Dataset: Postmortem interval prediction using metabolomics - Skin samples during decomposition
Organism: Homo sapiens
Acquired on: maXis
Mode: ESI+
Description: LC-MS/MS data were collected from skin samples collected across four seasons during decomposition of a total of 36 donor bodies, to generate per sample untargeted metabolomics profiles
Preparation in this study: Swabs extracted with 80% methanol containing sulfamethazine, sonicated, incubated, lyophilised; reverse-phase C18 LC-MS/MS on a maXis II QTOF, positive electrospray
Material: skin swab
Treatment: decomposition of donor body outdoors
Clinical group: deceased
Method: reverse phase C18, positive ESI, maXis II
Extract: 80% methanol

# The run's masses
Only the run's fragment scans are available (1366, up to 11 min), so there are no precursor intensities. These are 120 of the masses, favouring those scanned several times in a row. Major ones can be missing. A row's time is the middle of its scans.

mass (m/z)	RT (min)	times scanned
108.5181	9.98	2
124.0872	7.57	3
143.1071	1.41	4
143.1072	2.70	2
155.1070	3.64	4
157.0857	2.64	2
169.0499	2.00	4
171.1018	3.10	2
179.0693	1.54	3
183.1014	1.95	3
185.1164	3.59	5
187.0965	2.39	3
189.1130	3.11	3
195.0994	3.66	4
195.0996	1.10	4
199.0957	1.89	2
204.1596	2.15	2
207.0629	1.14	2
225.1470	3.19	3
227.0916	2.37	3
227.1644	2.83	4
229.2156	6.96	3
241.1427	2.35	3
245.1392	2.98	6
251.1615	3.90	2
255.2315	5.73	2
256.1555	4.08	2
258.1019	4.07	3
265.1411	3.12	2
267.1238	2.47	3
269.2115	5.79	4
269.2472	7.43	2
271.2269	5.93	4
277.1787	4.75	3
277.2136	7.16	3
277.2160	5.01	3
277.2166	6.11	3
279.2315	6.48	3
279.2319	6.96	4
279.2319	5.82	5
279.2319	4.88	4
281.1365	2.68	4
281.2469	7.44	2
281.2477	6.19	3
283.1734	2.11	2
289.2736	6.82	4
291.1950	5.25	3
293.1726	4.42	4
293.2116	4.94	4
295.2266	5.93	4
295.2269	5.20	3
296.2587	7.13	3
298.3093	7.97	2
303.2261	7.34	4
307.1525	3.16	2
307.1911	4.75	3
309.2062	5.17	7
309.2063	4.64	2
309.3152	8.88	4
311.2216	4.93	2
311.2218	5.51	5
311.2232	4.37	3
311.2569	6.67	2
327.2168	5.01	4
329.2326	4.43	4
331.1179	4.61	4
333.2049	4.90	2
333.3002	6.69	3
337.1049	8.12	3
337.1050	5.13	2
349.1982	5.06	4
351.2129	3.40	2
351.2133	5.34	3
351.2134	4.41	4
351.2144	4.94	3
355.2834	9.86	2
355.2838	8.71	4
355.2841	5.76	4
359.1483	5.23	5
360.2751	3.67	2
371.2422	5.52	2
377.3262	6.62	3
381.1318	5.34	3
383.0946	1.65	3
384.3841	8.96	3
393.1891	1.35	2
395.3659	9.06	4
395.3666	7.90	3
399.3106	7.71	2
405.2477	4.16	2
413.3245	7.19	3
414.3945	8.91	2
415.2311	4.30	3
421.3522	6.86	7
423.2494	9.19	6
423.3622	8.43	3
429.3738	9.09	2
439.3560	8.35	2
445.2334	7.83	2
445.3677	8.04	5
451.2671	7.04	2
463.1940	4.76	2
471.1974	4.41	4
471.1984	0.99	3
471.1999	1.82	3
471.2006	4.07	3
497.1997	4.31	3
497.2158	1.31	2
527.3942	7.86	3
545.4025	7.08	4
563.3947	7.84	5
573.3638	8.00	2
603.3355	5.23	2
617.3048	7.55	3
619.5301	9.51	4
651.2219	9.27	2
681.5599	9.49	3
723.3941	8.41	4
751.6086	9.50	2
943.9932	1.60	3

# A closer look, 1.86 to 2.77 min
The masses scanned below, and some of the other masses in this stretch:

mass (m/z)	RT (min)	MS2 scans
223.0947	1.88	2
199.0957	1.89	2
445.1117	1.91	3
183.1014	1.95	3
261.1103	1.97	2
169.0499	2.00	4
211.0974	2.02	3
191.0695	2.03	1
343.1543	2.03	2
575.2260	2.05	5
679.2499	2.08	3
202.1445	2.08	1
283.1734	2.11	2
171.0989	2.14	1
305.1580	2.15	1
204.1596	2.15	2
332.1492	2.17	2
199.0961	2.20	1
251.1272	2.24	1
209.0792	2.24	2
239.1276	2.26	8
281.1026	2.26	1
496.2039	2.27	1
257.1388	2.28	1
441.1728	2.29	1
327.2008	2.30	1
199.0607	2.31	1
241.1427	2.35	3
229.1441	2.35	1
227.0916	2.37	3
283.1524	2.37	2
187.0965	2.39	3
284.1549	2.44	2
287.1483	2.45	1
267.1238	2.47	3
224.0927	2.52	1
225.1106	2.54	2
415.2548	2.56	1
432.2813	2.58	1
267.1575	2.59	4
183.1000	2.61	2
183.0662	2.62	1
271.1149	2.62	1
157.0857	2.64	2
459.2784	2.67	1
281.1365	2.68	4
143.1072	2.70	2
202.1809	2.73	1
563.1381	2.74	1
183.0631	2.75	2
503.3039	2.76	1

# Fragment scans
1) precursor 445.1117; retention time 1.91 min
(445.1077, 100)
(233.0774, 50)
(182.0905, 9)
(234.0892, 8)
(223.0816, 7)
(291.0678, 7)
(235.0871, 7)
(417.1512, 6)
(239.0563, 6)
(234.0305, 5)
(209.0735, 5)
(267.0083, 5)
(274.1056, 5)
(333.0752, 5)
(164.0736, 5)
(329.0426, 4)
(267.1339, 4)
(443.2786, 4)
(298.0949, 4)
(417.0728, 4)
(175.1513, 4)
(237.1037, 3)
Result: C20H22NaO10+; most likely C20H22O10 as [M+Na]+. No structure assigned. This ion alone may not settle the call.
Peak formulas, by exact mass: m/z 223.0816 C8H15O7+ | m/z 233.0774 C11H14NaO4+ | m/z 239.0563 C11H11O6+ | m/z 267.0083 C9H8NaO8+ (loss of C11H14O2) | m/z 267.1339 C16H20NaO2+ (loss of C4H2O8) | m/z 445.1077 C20H22NaO10+ precursor

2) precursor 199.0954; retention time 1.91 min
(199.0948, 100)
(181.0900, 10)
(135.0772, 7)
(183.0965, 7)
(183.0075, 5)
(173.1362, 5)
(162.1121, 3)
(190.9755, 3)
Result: Best ion formula, uncertain: C10H15O4+. This scan alone may not settle the call.

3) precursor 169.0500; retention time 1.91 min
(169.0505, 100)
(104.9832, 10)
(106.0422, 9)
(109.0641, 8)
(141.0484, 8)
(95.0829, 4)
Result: Best ion formula, uncertain: C8H9O4+. This scan alone may not settle the call.

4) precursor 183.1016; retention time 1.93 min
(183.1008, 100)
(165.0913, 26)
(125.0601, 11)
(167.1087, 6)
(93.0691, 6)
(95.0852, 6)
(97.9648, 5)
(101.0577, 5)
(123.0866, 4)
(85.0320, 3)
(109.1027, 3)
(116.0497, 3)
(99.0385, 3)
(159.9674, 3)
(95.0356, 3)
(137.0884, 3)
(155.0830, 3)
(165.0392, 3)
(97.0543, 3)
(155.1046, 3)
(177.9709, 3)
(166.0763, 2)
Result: C10H15O3+; most likely C10H14O3 as [M+H]+. No structure assigned.
Possible structures for C10H14O3 [M+H]+ (probability): 2-acetyl-2,3,5-trimethyl-3H-pyran-4-one, CC(=O)C1(C)OC=C(C)C(=O)C1C (17%) | 2-(2-oxopropyl)-3-propan-2-yl-2H-furan-5-one, CC(=O)CC1OC(=O)C=C1C(C)C (4%) | none of these (79%)
Peak formulas, by exact mass: m/z 93.0691 C7H9+ (loss of C3H6O3) | m/z 95.0852 C7H11+ (loss of C3H4O3) | m/z 109.1027 C8H13+ (loss of C2H2O3) | m/z 125.0601 C7H9O2+ (loss of C3H6O) | m/z 165.0913 C10H13O2+ (loss of H2O) | m/z 183.1008 C10H15O3+ precursor

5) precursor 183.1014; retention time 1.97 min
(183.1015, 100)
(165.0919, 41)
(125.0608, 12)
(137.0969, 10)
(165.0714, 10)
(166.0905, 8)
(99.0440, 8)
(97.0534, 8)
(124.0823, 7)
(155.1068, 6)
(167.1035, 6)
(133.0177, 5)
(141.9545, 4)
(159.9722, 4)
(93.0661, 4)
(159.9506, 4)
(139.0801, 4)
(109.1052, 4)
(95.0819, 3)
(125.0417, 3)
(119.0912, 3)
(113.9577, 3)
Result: C10H15O3+; most likely C10H14O3 as [M+H]+. No structure assigned. This scan alone may not settle the call.
Peak formulas, by exact mass: m/z 99.0440 C5H7O2+ (loss of C5H8O) | m/z 125.0608 C7H9O2+ (loss of C3H6O) | m/z 137.0969 C9H13O+ (loss of CH2O2) | m/z 155.1068 C9H15O2+ (loss of CO) | m/z 165.0919 C10H13O2+ (loss of H2O) | m/z 183.1015 C10H15O3+ precursor

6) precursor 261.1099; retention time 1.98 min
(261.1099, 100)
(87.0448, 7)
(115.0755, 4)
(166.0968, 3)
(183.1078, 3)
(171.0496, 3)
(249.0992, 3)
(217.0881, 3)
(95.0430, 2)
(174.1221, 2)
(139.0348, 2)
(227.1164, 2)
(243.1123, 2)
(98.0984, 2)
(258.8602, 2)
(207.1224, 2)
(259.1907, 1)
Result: Fragments with one fitting formula: 174.1221 C7H16N3O2+, 87.0448 C4H7O2+.

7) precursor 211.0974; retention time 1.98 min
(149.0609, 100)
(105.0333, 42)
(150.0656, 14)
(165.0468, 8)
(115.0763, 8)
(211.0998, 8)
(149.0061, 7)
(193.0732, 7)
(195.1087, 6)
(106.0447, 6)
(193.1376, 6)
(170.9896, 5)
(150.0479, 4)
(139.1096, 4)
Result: [M+H]+ of C11H14O4, probably 2-(2-Hydroxyethoxy)ethyl benzoate, O=C(OCCOCCO)c1ccccc1. This scan alone may not settle the call.
Possible structures for C11H14O4 [M+H]+ (probability): 2-(2-Hydroxyethoxy)ethyl benzoate, O=C(OCCOCCO)c1ccccc1 (77%) | none of these (23%)
Peak formulas, by exact mass: m/z 105.0333 C7H5O+ benzoyl | m/z 115.0763 C6H11O2+ (loss of C5H4O2) | m/z 149.0609 C9H9O2+ (*CCOC(=O)c1ccccc1)

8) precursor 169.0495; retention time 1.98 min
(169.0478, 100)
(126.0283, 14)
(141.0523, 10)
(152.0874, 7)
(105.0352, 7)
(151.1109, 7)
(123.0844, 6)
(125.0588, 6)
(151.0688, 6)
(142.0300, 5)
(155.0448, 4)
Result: Ion formula C8H9O4+; adduct and structure open. This scan alone may not settle the call.

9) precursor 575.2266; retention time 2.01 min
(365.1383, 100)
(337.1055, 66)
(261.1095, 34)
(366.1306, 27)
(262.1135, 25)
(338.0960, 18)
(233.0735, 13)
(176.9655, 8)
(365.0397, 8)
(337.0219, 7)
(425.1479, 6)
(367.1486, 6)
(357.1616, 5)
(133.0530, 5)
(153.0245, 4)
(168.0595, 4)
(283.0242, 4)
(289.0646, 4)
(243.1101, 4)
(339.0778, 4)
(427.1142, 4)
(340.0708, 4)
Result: C31H36NaO9+; most likely C31H36O9 as [M+Na]+. No structure assigned. This scan alone may not settle the call.
Peak formulas, by exact mass: m/z 243.1101 C8H19O8+ | m/z 357.1616 C28H21+ | m/z 367.1486 C20H24NaO5+ | m/z 427.1142 C24H20NaO6+ (loss of C7H16O3)

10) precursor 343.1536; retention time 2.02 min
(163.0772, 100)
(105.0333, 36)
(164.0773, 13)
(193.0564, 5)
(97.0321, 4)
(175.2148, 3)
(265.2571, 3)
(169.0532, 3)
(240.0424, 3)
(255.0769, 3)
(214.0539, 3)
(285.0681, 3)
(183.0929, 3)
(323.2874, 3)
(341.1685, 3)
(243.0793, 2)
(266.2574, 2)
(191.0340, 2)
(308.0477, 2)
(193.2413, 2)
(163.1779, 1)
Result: [M+H]+ of C20H22O5; probably Di(propylene glycol) dibenzoate, CC(COCC(C)OC(=O)c1ccccc1)OC(=O)c1ccccc1 or a near isomer. This scan alone may not settle the call.
Possible structures for C20H22O5 [M+H]+ (probability): Di(propylene glycol) dibenzoate, CC(COCC(C)OC(=O)c1ccccc1)OC(=O)c1ccccc1 (35%) | 2-(2-benzoyloxypropoxy)propyl benzoate, CC(COC(=O)c1ccccc1)OCC(C)OC(=O)c1ccccc1 (3%) | none of these (62%)
Peak formulas, by exact mass: m/z 105.0333 C7H5O+ | m/z 163.0772 C10H11O2+ (loss of C10H12O3)

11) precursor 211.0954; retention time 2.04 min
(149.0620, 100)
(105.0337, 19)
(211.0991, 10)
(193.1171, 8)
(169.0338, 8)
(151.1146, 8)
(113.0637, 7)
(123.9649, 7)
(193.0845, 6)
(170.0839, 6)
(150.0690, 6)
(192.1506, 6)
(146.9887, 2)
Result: Ion formula C11H15O4+; adduct and structure open. This scan alone may not settle the call. Much of the strong signal is not assigned to this ion.

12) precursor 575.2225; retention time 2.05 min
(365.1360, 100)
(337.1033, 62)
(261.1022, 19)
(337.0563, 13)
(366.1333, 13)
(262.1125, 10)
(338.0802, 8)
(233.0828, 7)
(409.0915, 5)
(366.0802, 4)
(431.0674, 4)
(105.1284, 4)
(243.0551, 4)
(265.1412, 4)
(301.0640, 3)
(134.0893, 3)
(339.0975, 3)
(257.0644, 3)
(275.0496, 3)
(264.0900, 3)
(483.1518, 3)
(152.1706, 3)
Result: C31H36NaO9+; most likely C31H36O9 as [M+Na]+. No structure assigned. This scan alone may not settle the call.
Peak formulas, by exact mass: m/z 233.0828 C13H13O4+ | m/z 337.1033 C18H18NaO5+

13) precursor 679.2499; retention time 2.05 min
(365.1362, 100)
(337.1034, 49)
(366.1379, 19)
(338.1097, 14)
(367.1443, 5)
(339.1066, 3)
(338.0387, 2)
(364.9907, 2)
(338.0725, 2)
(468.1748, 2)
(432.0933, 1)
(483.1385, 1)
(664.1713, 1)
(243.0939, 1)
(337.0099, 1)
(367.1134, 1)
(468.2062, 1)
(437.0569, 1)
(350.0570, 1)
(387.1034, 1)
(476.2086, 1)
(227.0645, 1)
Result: Best ion formula, uncertain: C35H35N8O5S+. This scan alone may not settle the call.
Possible structures for C35H34N8O5S [M+H]+ (probability): [C-]#[N+]C(=Cc1cc2c(s1)-c1ccc(N(C)CCOC(=O)NCc3ccc(COc4nc(N)nc5nc[nH]c45)cc3)cc1C2(C)C)C(=O)OC (21%) | COC(=O)C(C#N)=Cc1cc2c(s1)-c1ccc(N(C)CCOC(=O)NCc3ccc(COc4nc(N)nc5nc[nH]c45)cc3)cc1C2(C)C (6%) | none of these (73%)

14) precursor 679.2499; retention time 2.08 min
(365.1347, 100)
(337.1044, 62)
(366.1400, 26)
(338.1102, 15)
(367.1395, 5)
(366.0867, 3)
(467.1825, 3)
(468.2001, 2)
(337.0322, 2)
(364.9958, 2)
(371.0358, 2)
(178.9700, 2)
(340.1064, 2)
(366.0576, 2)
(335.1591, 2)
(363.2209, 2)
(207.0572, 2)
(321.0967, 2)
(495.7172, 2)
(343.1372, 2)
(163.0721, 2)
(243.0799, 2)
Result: Best ion formula, uncertain: C35H35N8O5S+. This scan alone may not settle the call.
Possible structures for C35H34N8O5S [M+H]+ (probability): [C-]#[N+]C(=Cc1cc2c(s1)-c1ccc(N(C)CCOC(=O)NCc3ccc(COc4nc(N)nc5nc[nH]c45)cc3)cc1C2(C)C)C(=O)OC (17%) | COC(=O)C(C#N)=Cc1cc2c(s1)-c1ccc(N(C)CCOC(=O)NCc3ccc(COc4nc(N)nc5nc[nH]c45)cc3)cc1C2(C)C (5%) | none of these (78%)

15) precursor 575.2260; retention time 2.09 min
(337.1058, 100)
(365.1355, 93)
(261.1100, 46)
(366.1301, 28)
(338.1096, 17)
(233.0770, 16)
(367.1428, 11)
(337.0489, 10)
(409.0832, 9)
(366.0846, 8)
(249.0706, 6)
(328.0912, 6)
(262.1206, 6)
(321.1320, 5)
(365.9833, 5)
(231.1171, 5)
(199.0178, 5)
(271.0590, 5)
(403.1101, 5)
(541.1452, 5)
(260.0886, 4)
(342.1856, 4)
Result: C31H36NaO9+; most likely C31H36O9 as [M+Na]+. No structure assigned. This scan alone may not settle the call.
Peak formulas, by exact mass: m/z 233.0770 C11H14NaO4+ | m/z 367.1428 C18H23O8+

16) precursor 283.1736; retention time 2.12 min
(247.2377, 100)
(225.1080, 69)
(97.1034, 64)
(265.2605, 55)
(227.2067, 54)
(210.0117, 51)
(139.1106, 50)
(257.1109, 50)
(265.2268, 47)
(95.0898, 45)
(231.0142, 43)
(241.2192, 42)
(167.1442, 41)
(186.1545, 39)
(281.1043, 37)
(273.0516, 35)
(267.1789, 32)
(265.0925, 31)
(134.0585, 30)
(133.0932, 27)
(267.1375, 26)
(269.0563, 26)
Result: Ion formula C12H27O7+; adduct and structure open. This scan alone may not settle the call.

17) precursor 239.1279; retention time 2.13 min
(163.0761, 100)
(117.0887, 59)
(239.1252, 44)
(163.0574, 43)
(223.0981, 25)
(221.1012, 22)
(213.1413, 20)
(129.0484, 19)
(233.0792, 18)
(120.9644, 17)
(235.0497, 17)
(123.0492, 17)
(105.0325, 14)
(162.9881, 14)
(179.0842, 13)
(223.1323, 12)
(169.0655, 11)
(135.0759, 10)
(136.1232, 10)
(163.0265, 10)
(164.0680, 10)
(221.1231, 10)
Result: Ion formula C13H19O4+; adduct and structure open. This scan alone may not settle the call.

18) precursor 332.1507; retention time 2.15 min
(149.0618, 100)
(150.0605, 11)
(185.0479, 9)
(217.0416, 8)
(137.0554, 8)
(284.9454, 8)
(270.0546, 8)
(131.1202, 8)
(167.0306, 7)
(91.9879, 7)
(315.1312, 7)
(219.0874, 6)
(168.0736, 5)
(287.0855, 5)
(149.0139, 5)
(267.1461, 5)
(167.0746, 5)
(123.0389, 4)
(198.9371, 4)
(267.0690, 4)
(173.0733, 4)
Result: Best ion formula, uncertain: C18H22NO5+. Much of the strong signal is not assigned to this ion.

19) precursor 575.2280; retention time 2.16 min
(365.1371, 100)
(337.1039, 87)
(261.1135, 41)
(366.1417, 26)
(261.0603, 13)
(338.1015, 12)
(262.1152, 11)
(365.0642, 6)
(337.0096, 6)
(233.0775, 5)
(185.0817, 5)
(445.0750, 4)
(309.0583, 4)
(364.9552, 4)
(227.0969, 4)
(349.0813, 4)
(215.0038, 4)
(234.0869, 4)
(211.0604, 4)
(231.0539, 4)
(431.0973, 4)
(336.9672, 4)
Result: C31H36NaO9+; most likely C31H36O9 as [M+Na]+. No structure assigned.
Peak formulas, by exact mass: m/z 185.0817 C9H13O4+ | m/z 233.0775 C11H14NaO4+ | m/z 261.1135 C15H17O4+

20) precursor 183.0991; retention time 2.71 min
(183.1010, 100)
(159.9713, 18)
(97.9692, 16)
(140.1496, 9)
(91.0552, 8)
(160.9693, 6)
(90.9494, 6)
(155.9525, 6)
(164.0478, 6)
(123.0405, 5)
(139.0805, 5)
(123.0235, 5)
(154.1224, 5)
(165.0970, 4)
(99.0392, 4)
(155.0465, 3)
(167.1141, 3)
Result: Best ion formula, uncertain: C10H15O3+. This scan alone may not settle the call.

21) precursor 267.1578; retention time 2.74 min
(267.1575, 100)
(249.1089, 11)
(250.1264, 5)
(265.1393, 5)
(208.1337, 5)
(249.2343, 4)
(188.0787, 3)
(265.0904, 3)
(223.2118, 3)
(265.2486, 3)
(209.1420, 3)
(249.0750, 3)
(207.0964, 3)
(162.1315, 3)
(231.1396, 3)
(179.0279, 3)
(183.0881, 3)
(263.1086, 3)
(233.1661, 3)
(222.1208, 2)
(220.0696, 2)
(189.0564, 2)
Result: Best ion formula, uncertain: C15H23O4+. This scan alone may not settle the call.

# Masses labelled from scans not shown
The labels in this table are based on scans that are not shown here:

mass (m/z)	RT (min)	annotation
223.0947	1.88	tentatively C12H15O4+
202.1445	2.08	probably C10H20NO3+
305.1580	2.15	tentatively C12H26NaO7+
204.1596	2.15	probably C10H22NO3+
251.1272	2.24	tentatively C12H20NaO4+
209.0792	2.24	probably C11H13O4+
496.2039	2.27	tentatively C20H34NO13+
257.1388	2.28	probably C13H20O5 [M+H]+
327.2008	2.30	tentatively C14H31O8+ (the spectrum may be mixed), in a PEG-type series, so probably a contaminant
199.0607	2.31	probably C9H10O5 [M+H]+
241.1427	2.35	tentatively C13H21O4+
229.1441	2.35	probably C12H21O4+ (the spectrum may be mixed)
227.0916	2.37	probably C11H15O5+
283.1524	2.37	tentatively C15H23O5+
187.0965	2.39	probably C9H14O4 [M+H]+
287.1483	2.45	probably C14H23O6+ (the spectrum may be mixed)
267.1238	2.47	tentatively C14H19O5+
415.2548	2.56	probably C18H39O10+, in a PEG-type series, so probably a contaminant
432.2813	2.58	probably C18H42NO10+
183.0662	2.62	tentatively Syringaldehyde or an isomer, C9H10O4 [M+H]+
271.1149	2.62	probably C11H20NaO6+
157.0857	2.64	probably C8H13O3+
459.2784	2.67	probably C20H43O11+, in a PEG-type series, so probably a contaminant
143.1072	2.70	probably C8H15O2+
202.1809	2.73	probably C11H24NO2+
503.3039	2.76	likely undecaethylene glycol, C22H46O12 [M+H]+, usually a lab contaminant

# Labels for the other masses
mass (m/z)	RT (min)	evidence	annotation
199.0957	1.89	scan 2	tentatively C10H15O4+
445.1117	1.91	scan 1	probably C20H22O10 [M+Na]+
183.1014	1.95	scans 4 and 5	probably C10H14O3 [M+H]+
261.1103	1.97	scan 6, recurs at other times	unlabelled (perhaps background, or a peak's tail)
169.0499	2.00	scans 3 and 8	tentatively C8H9O4+
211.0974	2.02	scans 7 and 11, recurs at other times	likely 2-(2-Hydroxyethoxy)ethyl benzoate, C11H14O4 [M+H]+, usually a lab contaminant (perhaps background, or a peak's tail)
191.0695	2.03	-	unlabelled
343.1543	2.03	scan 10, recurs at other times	likely Di(propylene glycol) dibenzoate or an isomer, C20H22O5 [M+H]+, usually a lab contaminant (perhaps background, or a peak's tail)
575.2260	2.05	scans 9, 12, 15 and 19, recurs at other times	probably C31H36O9 [M+Na]+ (perhaps background, or a peak's tail)
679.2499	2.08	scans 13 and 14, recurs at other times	tentatively C35H35N8O5S+ (perhaps background, or a peak's tail)
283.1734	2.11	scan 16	probably C12H27O7+, in a PEG-type series, so probably a contaminant
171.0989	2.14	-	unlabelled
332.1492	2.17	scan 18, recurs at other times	tentatively C18H22NO5+ (the spectrum may be mixed) (perhaps background, or a peak's tail)
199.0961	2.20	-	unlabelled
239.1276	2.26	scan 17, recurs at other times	probably C13H19O4+ (perhaps background, or a peak's tail)
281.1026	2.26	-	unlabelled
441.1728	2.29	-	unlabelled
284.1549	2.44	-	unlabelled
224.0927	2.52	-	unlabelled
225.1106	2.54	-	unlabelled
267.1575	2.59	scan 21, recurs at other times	tentatively C15H23O4+ (perhaps background, or a peak's tail)
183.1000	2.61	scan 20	tentatively C10H15O3+
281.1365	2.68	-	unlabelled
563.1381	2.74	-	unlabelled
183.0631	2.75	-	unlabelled